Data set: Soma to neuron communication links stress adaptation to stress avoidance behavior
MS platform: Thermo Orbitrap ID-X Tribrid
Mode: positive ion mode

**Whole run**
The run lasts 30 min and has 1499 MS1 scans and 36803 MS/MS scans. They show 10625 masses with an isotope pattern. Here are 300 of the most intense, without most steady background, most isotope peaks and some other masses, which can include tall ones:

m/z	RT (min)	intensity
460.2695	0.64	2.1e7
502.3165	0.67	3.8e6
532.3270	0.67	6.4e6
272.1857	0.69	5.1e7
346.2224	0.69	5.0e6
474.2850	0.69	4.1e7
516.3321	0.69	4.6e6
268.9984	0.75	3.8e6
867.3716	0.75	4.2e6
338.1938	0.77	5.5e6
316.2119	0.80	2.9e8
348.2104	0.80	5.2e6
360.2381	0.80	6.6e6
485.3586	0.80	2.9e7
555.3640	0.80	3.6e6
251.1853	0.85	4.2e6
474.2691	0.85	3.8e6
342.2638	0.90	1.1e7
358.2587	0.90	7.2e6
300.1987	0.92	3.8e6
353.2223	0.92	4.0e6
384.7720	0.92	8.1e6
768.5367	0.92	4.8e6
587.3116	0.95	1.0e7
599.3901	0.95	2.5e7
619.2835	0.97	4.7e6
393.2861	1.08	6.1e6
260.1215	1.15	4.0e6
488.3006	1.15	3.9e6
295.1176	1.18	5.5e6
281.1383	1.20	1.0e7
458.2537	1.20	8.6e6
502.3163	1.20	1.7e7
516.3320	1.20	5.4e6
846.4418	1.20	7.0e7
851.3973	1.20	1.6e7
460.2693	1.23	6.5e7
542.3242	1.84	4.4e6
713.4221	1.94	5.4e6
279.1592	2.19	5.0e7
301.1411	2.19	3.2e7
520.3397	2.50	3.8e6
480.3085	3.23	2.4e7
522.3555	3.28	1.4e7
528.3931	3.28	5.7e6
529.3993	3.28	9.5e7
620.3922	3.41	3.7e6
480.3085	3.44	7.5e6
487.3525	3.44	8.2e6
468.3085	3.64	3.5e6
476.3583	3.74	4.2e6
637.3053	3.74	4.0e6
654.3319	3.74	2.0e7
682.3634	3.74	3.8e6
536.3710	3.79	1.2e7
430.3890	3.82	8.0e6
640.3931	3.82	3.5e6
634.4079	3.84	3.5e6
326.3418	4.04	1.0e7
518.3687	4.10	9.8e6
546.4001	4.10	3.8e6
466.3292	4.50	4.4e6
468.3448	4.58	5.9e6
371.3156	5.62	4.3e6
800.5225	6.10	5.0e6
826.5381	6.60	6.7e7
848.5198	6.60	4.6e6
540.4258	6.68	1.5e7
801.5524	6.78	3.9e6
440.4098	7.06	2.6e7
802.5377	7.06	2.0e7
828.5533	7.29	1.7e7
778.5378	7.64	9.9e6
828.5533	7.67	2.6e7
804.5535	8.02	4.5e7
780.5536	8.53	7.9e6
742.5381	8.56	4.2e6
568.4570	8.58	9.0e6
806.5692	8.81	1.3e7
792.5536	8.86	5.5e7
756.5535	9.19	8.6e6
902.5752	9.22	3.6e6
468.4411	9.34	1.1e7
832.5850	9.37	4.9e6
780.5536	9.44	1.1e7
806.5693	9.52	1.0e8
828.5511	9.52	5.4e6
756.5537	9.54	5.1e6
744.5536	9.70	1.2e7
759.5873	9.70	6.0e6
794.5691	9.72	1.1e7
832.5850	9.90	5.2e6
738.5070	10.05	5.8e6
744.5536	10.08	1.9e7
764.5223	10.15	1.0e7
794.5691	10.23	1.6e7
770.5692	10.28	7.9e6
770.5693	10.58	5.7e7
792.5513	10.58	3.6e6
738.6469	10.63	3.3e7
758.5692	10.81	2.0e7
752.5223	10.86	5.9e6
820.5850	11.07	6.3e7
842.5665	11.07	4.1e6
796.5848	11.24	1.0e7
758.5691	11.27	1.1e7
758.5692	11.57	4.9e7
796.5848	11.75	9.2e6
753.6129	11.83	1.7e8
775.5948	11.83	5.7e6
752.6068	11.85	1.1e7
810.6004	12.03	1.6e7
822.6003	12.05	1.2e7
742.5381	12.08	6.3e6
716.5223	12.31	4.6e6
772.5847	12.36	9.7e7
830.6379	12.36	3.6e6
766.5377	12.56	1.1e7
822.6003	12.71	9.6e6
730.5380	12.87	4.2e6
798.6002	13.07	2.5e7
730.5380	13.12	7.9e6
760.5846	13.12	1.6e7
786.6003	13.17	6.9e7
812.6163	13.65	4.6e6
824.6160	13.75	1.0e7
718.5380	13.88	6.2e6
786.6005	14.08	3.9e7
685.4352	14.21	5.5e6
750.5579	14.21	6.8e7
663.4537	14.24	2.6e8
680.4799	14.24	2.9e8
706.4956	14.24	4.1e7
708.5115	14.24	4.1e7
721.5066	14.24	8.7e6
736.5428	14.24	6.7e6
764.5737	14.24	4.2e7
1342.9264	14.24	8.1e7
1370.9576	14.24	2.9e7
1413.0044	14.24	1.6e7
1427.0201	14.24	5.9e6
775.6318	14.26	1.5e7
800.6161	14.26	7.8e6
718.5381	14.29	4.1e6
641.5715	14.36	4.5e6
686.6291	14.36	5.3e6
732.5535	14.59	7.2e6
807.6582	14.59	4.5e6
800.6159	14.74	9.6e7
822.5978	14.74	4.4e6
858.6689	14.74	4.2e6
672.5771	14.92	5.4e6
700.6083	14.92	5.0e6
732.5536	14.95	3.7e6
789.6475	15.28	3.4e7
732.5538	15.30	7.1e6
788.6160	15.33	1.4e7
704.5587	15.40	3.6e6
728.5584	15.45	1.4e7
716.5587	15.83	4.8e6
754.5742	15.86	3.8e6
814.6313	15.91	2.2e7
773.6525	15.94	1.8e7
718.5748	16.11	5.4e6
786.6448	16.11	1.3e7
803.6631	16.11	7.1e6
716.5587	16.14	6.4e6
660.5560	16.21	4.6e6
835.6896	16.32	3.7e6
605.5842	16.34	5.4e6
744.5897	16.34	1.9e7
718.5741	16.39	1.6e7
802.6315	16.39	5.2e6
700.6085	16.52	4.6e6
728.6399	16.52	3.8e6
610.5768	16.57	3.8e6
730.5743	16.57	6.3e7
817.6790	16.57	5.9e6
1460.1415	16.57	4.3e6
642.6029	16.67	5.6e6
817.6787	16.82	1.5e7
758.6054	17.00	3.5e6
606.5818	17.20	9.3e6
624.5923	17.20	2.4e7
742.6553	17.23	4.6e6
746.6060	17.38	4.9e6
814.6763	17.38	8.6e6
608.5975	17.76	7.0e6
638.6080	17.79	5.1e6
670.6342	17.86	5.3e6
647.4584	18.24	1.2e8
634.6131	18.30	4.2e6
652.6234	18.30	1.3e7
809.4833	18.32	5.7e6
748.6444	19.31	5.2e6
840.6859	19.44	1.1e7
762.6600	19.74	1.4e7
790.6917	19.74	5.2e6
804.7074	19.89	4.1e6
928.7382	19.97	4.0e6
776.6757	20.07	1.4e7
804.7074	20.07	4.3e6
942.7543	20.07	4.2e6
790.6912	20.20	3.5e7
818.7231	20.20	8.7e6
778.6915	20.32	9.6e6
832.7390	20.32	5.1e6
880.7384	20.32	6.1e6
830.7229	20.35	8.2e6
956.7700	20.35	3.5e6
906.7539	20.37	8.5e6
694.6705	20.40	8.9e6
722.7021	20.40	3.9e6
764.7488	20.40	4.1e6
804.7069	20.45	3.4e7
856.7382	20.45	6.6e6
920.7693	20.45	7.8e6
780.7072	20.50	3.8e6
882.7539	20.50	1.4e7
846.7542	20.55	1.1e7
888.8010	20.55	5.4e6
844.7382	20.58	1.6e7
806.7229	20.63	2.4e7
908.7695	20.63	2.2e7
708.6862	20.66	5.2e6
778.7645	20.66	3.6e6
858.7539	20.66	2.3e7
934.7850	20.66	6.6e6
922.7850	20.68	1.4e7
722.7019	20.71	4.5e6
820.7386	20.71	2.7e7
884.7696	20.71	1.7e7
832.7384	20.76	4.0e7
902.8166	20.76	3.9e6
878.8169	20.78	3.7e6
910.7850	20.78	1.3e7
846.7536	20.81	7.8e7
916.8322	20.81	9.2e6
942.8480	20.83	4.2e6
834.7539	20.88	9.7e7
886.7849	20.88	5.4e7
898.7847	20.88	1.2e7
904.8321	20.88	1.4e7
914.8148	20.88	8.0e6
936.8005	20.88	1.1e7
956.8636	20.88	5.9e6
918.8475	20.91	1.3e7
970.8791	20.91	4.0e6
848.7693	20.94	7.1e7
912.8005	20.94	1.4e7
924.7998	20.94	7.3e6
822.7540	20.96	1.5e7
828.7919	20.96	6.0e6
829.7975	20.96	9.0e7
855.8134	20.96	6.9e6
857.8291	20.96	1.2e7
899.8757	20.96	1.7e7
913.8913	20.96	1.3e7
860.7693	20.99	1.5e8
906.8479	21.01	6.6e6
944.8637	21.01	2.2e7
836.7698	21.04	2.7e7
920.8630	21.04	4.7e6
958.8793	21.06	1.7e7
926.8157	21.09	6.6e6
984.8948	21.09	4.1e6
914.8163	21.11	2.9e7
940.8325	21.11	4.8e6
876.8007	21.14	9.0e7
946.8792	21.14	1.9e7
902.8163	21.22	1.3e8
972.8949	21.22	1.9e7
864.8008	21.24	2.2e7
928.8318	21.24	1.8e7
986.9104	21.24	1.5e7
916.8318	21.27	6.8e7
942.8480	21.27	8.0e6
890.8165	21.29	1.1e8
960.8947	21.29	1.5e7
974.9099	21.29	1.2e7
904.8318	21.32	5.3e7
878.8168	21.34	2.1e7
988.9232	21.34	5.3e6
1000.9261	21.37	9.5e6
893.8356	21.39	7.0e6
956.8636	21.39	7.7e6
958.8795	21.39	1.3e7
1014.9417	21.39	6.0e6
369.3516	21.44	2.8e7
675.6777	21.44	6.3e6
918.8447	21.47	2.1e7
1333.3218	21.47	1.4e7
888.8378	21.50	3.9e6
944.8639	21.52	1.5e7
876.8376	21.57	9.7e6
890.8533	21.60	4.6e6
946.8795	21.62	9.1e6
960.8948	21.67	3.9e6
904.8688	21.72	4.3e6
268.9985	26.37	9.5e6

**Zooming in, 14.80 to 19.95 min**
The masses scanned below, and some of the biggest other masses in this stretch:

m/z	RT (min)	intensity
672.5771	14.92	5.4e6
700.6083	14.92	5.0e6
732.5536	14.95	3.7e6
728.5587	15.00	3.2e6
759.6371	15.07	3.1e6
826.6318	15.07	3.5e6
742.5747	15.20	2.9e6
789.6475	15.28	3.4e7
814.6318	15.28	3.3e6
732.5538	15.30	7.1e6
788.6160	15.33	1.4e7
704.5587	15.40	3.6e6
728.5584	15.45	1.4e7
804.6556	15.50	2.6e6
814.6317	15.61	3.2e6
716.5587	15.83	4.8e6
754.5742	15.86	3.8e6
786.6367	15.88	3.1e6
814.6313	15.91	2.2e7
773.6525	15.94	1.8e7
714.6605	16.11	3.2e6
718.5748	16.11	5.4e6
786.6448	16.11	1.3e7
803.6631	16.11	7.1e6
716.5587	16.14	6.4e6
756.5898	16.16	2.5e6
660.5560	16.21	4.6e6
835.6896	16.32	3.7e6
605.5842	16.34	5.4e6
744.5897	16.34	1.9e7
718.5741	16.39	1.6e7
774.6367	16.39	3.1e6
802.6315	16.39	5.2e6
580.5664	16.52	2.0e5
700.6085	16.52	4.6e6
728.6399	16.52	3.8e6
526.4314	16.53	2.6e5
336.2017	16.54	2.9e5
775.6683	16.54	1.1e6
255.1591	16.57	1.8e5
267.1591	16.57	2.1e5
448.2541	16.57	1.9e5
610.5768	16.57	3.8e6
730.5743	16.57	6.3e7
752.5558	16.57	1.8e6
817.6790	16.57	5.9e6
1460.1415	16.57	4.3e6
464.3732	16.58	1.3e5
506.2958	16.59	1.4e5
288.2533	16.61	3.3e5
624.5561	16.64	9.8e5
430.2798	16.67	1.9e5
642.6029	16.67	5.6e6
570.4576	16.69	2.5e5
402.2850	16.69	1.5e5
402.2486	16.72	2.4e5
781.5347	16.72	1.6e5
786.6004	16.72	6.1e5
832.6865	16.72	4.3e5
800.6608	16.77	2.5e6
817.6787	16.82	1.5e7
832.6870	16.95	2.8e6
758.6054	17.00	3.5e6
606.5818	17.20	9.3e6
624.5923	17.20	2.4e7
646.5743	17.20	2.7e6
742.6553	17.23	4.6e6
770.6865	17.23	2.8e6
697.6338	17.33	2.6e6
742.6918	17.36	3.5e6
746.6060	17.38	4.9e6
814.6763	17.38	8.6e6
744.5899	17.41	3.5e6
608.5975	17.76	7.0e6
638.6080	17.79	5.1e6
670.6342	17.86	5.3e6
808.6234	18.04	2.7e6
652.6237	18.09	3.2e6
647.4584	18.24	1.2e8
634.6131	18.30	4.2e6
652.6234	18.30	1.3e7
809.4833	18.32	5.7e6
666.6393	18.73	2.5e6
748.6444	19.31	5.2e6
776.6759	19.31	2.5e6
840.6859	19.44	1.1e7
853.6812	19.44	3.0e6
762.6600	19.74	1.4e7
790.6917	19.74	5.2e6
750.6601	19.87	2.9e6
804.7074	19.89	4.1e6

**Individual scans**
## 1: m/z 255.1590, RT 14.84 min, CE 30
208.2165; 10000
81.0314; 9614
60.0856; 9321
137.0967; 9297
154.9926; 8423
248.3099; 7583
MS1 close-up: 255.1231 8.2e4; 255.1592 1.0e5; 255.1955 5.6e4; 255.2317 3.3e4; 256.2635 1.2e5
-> Tentative composition C14H23O4+. This scan alone may not settle the call. Much of the strong signal is not assigned to this ion. The spectrum may be mixed.

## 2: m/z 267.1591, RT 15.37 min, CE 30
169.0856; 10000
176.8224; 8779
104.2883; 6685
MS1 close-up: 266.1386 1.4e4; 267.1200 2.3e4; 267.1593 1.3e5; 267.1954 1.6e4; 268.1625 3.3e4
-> Composition C15H23O4+; not identified further. This scan alone may not settle the call. Much of the strong signal is not assigned to this ion.

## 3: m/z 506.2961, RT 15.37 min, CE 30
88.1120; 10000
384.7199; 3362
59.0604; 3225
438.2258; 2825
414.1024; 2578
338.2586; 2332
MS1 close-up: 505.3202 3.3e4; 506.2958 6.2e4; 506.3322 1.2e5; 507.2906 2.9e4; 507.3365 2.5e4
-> By mass alone: 88.1120 C5H14N+, 59.0604 C2H7N2+. The spectrum may be mixed.

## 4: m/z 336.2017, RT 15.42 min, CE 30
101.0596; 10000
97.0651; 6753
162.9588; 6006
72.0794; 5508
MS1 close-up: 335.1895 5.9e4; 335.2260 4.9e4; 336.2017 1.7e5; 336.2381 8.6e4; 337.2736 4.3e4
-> Tentative composition C15H30NO7+. Estimated probability 0.66.
Peaks: 101.0596: C5H9O2+ | 97.0651: C6H9O+

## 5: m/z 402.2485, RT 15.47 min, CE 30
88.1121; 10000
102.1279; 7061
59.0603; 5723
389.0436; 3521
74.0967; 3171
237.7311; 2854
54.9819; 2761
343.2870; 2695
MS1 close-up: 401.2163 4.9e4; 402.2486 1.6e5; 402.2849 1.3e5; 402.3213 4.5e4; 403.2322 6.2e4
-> Tentative composition C20H36NO7+. This scan alone may not settle the call. Estimated probability 0.71. The spectrum may be mixed.
Peaks: 102.1279: C6H16N+ | 88.1121: C5H14N+ | 74.0967: C4H12N+

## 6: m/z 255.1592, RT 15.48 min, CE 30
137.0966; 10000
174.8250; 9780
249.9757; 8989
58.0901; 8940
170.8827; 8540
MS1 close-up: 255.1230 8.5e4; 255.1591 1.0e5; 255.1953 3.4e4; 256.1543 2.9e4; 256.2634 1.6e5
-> Tentative composition C14H23O4+. This scan alone may not settle the call. Much of the strong signal is not assigned to this ion. The spectrum may be mixed.

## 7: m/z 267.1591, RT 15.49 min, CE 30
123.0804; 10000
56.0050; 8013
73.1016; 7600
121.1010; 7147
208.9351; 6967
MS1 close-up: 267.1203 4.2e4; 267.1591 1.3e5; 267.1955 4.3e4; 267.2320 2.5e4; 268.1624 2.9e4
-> Tentative composition C15H23O4+. Estimated probability 0.88.
Peaks: 123.0804: C8H11O+ (loss of C7H12O3) | 121.1010: C9H13+ (loss of C6H10O4) | 73.1016: C5H13+ (loss of C10H10O4)
Ranked candidates for C15H22O4 [M+H]+: CC(=O)C=CC12OC1(C)C(OC(C)=O)CCC2(C)C, p=0.10 | something else, p=0.90

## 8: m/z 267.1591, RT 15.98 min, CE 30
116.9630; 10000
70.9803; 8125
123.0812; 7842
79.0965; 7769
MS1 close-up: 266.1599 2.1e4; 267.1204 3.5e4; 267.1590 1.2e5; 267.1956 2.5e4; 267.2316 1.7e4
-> Tentative composition C15H23O4+. This scan alone may not settle the call. Much of the strong signal is not assigned to this ion.

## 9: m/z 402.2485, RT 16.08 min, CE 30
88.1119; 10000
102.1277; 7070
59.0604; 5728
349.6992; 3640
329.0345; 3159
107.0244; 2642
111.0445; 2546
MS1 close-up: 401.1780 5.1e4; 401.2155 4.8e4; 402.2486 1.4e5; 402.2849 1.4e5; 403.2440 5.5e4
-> Tentative composition C20H36NO7+. This ion alone may not settle the call. Estimated probability 0.59. The spectrum may be mixed.
Peaks: 111.0445: C6H7O2+ | 102.1277: C6H16N+ | 88.1119: C5H14N+

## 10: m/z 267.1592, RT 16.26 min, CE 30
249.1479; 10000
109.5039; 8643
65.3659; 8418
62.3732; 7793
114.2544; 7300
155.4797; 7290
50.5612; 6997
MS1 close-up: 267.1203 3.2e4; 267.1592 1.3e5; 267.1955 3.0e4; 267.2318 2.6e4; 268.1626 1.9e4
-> Tentative composition C15H23O4+. This scan alone may not settle the call. Much of the strong signal is not assigned to this ion.

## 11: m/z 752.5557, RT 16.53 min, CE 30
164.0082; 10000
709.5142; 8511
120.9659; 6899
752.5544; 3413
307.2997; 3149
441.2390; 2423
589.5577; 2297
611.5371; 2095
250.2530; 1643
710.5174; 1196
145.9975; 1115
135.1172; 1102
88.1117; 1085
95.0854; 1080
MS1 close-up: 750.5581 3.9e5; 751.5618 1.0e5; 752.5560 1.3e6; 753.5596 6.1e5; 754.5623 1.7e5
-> Composition C41H80NNaO7P+; not identified further. This ion alone may not settle the call. Estimated probability 0.97.
Peaks: 752.5544: C41H80NNaO7P+ (precursor) | 709.5142: C39H75NaO7P+ (loss of C2H5N) | 611.5371: C39H72NaO3+ (loss of C2H8NO4P) | 307.2997: C21H39O+ | 250.2530: C17H32N+ | 164.0082: C2H8NNaO4P+ | 145.9975: C2H6NNaO3P+ | 135.1172: C10H15+ | 95.0854: C7H11+ | 88.1117: C5H14N+

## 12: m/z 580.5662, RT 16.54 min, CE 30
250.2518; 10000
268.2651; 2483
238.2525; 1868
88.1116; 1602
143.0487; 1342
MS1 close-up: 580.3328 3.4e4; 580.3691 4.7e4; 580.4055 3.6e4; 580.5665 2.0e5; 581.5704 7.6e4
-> Composition C37H74NO3+; not identified further. Estimated probability 0.99.
Peaks: 250.2518: C17H32N+ | 238.2525: C16H32N+ | 88.1116: C5H14N+

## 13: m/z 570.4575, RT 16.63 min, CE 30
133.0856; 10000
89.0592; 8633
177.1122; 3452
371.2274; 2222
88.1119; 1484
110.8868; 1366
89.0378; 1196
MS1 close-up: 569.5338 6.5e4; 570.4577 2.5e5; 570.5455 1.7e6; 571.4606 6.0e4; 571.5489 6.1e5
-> Ion C29H64NO9+, likely [M+NH4]+ of C29H60O9; structure open. Estimated probability 0.94.
Peaks: 371.2274: C16H35O9+ (loss of C13H29N) | 177.1122: C8H17O4+ | 133.0856: C6H13O3+ | 89.0592: C4H9O2+ | 89.0378: C7H5+
Ranked candidates for C29H60O9 [M+NH4]+: CCCCCCCCCCCC(C)OCCOCCOCCOCCOCCOCCOCCOCCO, p=0.26 | CCCCCCCCCCCCCOCCOCCOCCOCCOCCOCCOCCOCCO, p=0.14 | CCCCCCCCCCC(CC)OCCOCCOCCOCCOCCOCCOCCOCCO (in silico), p=0.04 | CCCCCCC(CCCCCC)OCCOCCOCCOCCOCCOCCOCCOCCO (in silico), p=0.03 | something else, p=0.53

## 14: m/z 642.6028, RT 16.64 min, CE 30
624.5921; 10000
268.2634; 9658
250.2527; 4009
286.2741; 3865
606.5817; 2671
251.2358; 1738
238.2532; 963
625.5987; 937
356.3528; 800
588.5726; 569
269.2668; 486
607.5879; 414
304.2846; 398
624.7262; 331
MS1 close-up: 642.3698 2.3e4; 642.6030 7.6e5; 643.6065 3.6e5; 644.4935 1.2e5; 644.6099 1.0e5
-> Lipid Cer 39:0;O4 (C39H79NO5, [M+H]+); chains and positions are not fixed. Estimated probability 0.99.
Peaks: 624.5921: C39H78NO4+ (loss of H2O) | 606.5817: C39H76NO3+ (loss of 2 H2O) | 356.3528: C22H46NO2+ | 286.2741: C17H36NO2+ | 268.2634: C17H34NO+ | 251.2358: C17H31O+ | 250.2527: C17H32N+ | 238.2532: C16H32N+

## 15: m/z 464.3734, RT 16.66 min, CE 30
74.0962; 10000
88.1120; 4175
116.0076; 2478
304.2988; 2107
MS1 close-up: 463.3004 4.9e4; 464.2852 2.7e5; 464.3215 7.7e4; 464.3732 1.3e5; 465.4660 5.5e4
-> Composition C28H50NO4+; not identified further. Estimated probability 0.92.
Peaks: 304.2988: C21H38N+ (loss of C7H12O4) | 88.1120: C5H14N+ | 74.0962: C4H12N+

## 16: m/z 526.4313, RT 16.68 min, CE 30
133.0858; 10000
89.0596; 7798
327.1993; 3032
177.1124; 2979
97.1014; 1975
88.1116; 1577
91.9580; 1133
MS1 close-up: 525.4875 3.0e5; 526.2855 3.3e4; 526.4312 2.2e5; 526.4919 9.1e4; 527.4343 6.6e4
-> Ion C27H60NO8+, likely [M+NH4]+ of C27H56O8; structure open. Estimated probability 0.96. Likely class: Organooxygen compounds.
Peaks: 97.1014: C7H13+
Ranked candidates for C27H56O8 [M+NH4]+: CCCCCCCCCCCCCOCCOCCOCCOCCOCCOCCOCCO, p=0.19 | CCCCCCCCCCCC(C)OCCOCCOCCOCCOCCOCCOCCO (in silico), p=0.10 | something else, p=0.71

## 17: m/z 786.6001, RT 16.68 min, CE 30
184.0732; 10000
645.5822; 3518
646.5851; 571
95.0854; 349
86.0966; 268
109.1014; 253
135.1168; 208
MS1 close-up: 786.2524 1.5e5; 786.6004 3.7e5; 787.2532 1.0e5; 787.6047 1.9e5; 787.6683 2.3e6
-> Composition C44H85NO8P+; not identified further. Estimated probability 1.00.
Peaks: 645.5822: C42H77O4+ (loss of C2H8NO4P) | 184.0732: C5H15NO4P+

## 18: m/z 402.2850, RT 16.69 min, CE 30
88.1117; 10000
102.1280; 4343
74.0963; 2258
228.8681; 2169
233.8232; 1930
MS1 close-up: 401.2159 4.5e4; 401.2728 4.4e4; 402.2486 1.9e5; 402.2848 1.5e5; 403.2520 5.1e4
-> Composition C21H40NO6+; not identified further. Estimated probability 0.95.
Peaks: 102.1280: C6H16N+ | 88.1117: C5H14N+ | 74.0963: C4H12N+

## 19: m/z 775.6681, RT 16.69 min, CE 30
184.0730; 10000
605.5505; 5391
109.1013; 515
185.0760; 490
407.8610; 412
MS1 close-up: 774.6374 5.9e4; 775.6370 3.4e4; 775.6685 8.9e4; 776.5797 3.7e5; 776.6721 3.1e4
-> Level 3: SM 39:0;O2 | C44H91N2O6P | [M+H]+.
Peaks: 184.0730: C5H15NO4P+ | 109.1013: C8H13+

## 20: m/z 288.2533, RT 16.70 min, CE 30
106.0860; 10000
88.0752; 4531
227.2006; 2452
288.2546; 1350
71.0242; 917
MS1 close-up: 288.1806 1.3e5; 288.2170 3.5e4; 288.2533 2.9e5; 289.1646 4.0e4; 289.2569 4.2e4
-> Lauryl diethanolamide, CCCCCCCCCCCC(=O)N(CCO)CCO or a close isomer (C16H33NO3, [M+H]+). Estimated probability 0.99.
Peaks: 288.2546: C16H34NO3+ (precursor) | 227.2006: C14H27O2+ (loss of C2H7NO) | 106.0860: C4H12NO2+ (loss of C12H22O) | 88.0752: C4H10NO+
Ranked candidates for C16H33NO3 [M+H]+: Lauryl diethanolamide, CCCCCCCCCCCC(=O)N(CCO)CCO, p=0.16 | something else, p=0.84

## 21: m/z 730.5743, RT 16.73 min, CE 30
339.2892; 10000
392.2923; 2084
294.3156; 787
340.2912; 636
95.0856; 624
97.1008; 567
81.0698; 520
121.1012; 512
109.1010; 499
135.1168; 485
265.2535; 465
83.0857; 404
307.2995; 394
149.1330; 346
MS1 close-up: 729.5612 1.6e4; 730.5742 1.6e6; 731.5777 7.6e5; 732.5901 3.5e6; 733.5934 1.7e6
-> Composition C41H81NO7P+; not identified further. Estimated probability 0.99.
Peaks: 392.2923: C20H43NO4P+ | 339.2892: C21H39O3+ | 294.3156: C20H40N+ | 135.1168: C10H15+ | 121.1012: C9H13+ | 109.1010: C8H13+ | 97.1008: C7H13+ | 95.0856: C7H11+ | 83.0857: C6H11+ | 81.0698: C6H9+

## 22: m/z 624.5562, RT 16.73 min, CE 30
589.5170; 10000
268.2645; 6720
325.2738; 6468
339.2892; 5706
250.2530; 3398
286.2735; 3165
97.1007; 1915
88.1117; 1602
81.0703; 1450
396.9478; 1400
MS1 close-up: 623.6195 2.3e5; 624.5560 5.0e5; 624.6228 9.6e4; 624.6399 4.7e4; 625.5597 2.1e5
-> Composition C38H74NO5+; not identified further. Estimated probability 1.00. Likely class: Glycerolipids.
Peaks: 589.5170: C38H69O4+ (loss of H2O + NH3) | 339.2892: C21H39O3+ | 325.2738: C20H37O3+ | 286.2735: C17H36NO2+ | 250.2530: C17H32N+ | 97.1007: C7H13+ | 81.0703: C6H9+

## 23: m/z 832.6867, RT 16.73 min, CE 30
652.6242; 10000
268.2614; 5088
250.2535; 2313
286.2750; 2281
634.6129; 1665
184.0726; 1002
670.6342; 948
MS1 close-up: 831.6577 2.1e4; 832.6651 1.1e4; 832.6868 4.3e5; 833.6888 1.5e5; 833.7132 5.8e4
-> Ion C47H94NO10+, likely [M+H]+ of C47H93NO10; structure open. Estimated probability 0.99. Likely class: Sphingolipids.
Peaks: 670.6342: C41H84NO5+ (loss of C6H10O5) | 652.6242: C41H82NO4+ (loss of C6H12O6) | 634.6129: C41H80NO3+ (loss of C6H14O7) | 250.2535: C17H32N+

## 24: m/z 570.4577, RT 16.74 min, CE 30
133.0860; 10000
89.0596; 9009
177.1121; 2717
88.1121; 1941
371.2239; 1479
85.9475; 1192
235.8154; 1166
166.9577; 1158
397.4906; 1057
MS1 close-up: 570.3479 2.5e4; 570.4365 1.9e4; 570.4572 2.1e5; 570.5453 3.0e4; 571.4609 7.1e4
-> Ion C29H64NO9+, likely [M+NH4]+ of C29H60O9; structure open. Estimated probability 0.93.
Peaks: 177.1121: C8H17O4+ | 133.0860: C6H13O3+ | 89.0596: C4H9O2+
Ranked candidates for C29H60O9 [M+NH4]+: CCCCCCCCCCCC(C)OCCOCCOCCOCCOCCOCCOCCOCCO, p=0.26 | CCCCCCCCCCCCCOCCOCCOCCOCCOCCOCCOCCOCCO, p=0.14 | CCCCCCCCCCC(CC)OCCOCCOCCOCCOCCOCCOCCOCCO (in silico), p=0.04 | CCCCCCC(CCCCCC)OCCOCCOCCOCCOCCOCCOCCOCCO (in silico), p=0.03 | something else, p=0.53

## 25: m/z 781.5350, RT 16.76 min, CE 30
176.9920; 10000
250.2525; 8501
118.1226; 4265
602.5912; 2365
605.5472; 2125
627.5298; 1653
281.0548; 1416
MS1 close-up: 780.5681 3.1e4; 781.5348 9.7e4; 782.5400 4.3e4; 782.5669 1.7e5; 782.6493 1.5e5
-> Composition C42H79NaO9P+; not identified further. This ion alone may not settle the call. Estimated probability 0.94.
Peaks: 627.5298: C39H72NaO4+ (loss of C3H7O5P) | 605.5472: C37H74NaO4+ (loss of C5H5O5P) | 281.0548: C11H15NaO5P+ | 176.9920: C3H7NaO5P+

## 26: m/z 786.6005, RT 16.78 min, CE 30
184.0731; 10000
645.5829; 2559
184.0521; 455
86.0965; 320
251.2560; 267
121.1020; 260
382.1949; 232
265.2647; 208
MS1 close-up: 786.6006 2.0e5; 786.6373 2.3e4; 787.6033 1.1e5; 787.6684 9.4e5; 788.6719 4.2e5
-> Composition C44H85NO8P+; not identified further. Estimated probability 1.00. Likely class: Glycerophospholipids.
Peaks: 184.0731: C5H15NO4P+

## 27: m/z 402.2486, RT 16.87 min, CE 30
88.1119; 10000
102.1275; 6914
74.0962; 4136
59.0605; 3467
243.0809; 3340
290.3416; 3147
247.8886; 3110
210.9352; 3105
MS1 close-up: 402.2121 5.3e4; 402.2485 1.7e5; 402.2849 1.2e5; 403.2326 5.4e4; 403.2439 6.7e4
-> Tentative composition C20H36NO7+. This ion alone may not settle the call. Estimated probability 0.69. The spectrum may be mixed.
Peaks: 102.1275: C6H16N+ | 88.1119: C5H14N+ | 74.0962: C4H12N+

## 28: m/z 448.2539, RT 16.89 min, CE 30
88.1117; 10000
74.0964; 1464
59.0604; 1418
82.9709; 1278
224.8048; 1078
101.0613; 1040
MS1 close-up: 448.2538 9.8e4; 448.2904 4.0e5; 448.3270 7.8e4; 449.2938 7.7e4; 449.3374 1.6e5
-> By mass alone: 88.1117 C5H14N+, 74.0964 C4H12N+, 59.0604 C2H7N2+. The spectrum may be mixed.

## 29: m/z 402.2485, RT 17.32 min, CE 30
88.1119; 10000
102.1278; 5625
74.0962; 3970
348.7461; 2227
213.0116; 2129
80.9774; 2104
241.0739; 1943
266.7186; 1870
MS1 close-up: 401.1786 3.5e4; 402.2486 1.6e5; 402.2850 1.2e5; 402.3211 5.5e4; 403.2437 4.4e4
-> By mass alone: 102.1278 C6H16N+, 88.1119 C5H14N+, 74.0962 C4H12N+. Ranked ion formulas (unconfirmed): C20H36NO7+ 0.55. The spectrum may be mixed.

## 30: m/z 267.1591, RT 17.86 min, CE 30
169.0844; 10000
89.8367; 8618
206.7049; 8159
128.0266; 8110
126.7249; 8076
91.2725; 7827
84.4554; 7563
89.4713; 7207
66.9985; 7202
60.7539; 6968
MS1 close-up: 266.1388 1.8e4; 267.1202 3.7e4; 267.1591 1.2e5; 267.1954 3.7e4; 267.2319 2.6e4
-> Composition C15H23O4+; not identified further. This scan alone may not settle the call. Much of the strong signal is not assigned to this ion.

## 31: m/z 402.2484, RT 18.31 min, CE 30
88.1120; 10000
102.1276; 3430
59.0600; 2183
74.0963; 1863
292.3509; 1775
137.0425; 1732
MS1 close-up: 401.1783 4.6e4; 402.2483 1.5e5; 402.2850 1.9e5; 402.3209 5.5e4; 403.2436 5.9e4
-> Tentative composition C20H36NO7+. This ion alone may not settle the call. Estimated probability 0.51. The spectrum may be mixed.
Peaks: 102.1276: C6H16N+ | 88.1120: C5H14N+ | 74.0963: C4H12N+

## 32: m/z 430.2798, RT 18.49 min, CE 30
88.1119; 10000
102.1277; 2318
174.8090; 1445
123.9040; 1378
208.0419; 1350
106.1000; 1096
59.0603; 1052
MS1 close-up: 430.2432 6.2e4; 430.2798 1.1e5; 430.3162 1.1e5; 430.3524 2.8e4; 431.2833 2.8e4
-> By mass alone: 102.1277 C6H16N+, 88.1119 C5H14N+, 59.0603 C2H7N2+. The spectrum may be mixed.

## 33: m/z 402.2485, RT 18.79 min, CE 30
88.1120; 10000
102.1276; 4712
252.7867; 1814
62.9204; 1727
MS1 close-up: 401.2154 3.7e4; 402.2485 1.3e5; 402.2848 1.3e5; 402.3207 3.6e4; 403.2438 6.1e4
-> Tentative composition C20H36NO7+. This scan alone may not settle the call. Estimated probability 0.81. The spectrum may be mixed.
Peaks: 102.1276: C6H16N+ | 88.1120: C5H14N+

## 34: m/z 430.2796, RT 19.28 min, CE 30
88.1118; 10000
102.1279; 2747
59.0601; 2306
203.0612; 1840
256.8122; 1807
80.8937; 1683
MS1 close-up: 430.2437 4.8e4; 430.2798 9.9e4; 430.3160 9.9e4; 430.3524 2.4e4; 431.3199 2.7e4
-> By mass alone: 102.1279 C6H16N+, 88.1118 C5H14N+, 59.0601 C2H7N2+. The spectrum may be mixed.

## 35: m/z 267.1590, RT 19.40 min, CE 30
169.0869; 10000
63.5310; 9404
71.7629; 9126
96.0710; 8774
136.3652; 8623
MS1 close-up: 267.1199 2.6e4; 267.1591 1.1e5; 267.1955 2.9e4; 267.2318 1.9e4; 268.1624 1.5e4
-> Tentative composition C15H23O4+. This scan alone may not settle the call. Much of the strong signal is not assigned to this ion.

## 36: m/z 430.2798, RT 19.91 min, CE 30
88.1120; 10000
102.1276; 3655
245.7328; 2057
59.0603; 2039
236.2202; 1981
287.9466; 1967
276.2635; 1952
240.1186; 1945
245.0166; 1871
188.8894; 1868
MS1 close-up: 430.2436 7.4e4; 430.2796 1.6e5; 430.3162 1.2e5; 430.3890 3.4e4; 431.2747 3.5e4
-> By mass alone: 102.1276 C6H16N+, 88.1120 C5H14N+, 59.0603 C2H7N2+. The spectrum may be mixed.

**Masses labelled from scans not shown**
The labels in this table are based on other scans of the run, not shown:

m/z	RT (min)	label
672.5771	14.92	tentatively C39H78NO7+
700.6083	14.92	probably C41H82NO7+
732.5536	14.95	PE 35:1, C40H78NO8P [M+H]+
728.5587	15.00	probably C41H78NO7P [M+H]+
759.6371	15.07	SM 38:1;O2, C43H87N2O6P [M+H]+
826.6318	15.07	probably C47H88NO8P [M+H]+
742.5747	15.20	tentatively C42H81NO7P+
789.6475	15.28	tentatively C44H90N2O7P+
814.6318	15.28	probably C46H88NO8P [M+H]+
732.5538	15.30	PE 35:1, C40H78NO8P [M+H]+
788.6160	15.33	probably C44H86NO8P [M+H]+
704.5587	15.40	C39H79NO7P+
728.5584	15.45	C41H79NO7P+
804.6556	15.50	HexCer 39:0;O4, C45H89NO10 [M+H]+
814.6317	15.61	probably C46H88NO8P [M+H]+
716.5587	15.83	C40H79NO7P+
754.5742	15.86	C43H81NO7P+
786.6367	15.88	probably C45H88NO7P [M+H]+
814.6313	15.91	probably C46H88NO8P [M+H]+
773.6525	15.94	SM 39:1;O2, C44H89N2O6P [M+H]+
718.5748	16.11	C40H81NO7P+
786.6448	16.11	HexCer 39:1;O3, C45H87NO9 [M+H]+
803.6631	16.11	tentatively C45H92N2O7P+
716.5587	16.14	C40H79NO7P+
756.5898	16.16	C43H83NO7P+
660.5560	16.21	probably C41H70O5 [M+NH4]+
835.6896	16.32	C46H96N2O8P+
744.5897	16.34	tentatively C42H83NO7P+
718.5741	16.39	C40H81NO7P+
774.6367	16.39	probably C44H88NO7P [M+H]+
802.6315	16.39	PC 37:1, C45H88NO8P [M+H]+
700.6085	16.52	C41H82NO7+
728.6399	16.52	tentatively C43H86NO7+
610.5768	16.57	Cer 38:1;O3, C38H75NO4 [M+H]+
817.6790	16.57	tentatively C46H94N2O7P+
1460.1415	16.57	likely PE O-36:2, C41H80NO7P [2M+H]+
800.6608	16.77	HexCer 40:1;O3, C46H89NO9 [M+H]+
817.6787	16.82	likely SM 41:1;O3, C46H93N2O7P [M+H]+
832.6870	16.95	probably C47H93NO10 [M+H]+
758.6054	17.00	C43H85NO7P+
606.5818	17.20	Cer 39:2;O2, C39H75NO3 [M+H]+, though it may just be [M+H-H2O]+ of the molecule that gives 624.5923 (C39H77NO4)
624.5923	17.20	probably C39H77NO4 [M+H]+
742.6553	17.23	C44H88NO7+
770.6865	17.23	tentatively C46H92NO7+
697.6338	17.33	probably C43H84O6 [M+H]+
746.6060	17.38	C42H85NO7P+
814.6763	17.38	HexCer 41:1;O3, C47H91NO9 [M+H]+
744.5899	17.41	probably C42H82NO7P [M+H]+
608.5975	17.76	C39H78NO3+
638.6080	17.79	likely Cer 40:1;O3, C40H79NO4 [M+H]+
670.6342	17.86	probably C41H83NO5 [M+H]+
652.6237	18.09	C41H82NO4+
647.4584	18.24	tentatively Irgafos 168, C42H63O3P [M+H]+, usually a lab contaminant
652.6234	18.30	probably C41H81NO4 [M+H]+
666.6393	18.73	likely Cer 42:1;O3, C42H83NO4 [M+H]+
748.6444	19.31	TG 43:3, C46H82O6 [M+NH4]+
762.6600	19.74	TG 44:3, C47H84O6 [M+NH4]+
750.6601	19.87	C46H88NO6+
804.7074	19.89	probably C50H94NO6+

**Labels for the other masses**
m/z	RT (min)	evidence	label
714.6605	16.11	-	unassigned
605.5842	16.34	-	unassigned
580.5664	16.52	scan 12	C37H74NO3+
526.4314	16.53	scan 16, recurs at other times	probably C27H56O8 [M+NH4]+ (perhaps background, or a peak's tail)
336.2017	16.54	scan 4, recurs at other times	tentatively C15H30NO7+ (perhaps background, or a peak's tail)
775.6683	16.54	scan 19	SM 39:0;O2, C44H91N2O6P [M+H]+
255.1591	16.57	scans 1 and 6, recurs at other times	tentatively C14H23O4+ (the spectrum may be mixed) (perhaps background, or a peak's tail)
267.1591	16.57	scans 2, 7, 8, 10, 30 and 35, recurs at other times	probably C15H23O4+ (the spectrum may be mixed) (perhaps background, or a peak's tail)
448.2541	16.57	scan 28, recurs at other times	unassigned (perhaps background, or a peak's tail)
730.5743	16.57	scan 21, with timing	probably [M+H]+ of the molecule that gives 1460.1415 (likely PE O-36:2)
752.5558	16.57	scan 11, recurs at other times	probably C41H80NNaO7P+ (perhaps background, or a peak's tail)
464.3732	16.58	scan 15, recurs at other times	C28H50NO4+ (perhaps background, or a peak's tail)
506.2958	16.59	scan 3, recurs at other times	unassigned (perhaps background, or a peak's tail)
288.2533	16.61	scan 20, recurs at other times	Lauryl diethanolamide or an isomer, C16H33NO3 [M+H]+, usually a lab contaminant (perhaps background, or a peak's tail)
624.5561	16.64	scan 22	C38H74NO5+
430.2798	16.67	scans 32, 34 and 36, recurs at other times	unassigned (perhaps background, or a peak's tail)
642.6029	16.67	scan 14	Cer 39:0;O4, C39H79NO5 [M+H]+
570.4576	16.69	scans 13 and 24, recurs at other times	probably C29H60O9 [M+NH4]+ (perhaps background, or a peak's tail)
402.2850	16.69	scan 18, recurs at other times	C21H40NO6+ (perhaps background, or a peak's tail)
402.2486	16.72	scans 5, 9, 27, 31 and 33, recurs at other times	tentatively C20H36NO7+ (the spectrum may be mixed) (perhaps background, or a peak's tail)
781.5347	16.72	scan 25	probably C42H79NaO9P+
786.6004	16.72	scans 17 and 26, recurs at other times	C44H85NO8P+ (perhaps background, or a peak's tail)
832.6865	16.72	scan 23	probably C47H93NO10 [M+H]+
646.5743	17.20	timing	probably [M+Na]+ of the molecule that gives 624.5923 (C39H77NO4)
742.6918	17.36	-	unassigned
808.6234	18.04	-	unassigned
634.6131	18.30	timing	probably [M+H-H2O]+ of the molecule that gives 652.6234 (C41H81NO4)
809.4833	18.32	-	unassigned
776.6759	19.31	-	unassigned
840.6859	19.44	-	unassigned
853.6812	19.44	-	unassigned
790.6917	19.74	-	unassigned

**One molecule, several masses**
- At 16.57 min, 2 masses probably come from one molecule, likely PE O-36:2 (C41H80NO7P): 1460.1415 [2M+H]+ and 730.5743 [M+H]+.
- At 17.20 min, 2 masses probably come from one molecule, C39H77NO4: 624.5923 [M+H]+ and 646.5743 [M+Na]+.
- At 18.30 min, 2 masses probably come from one molecule, C41H81NO4: 652.6234 [M+H]+ and 634.6131 [M+H-H2O]+.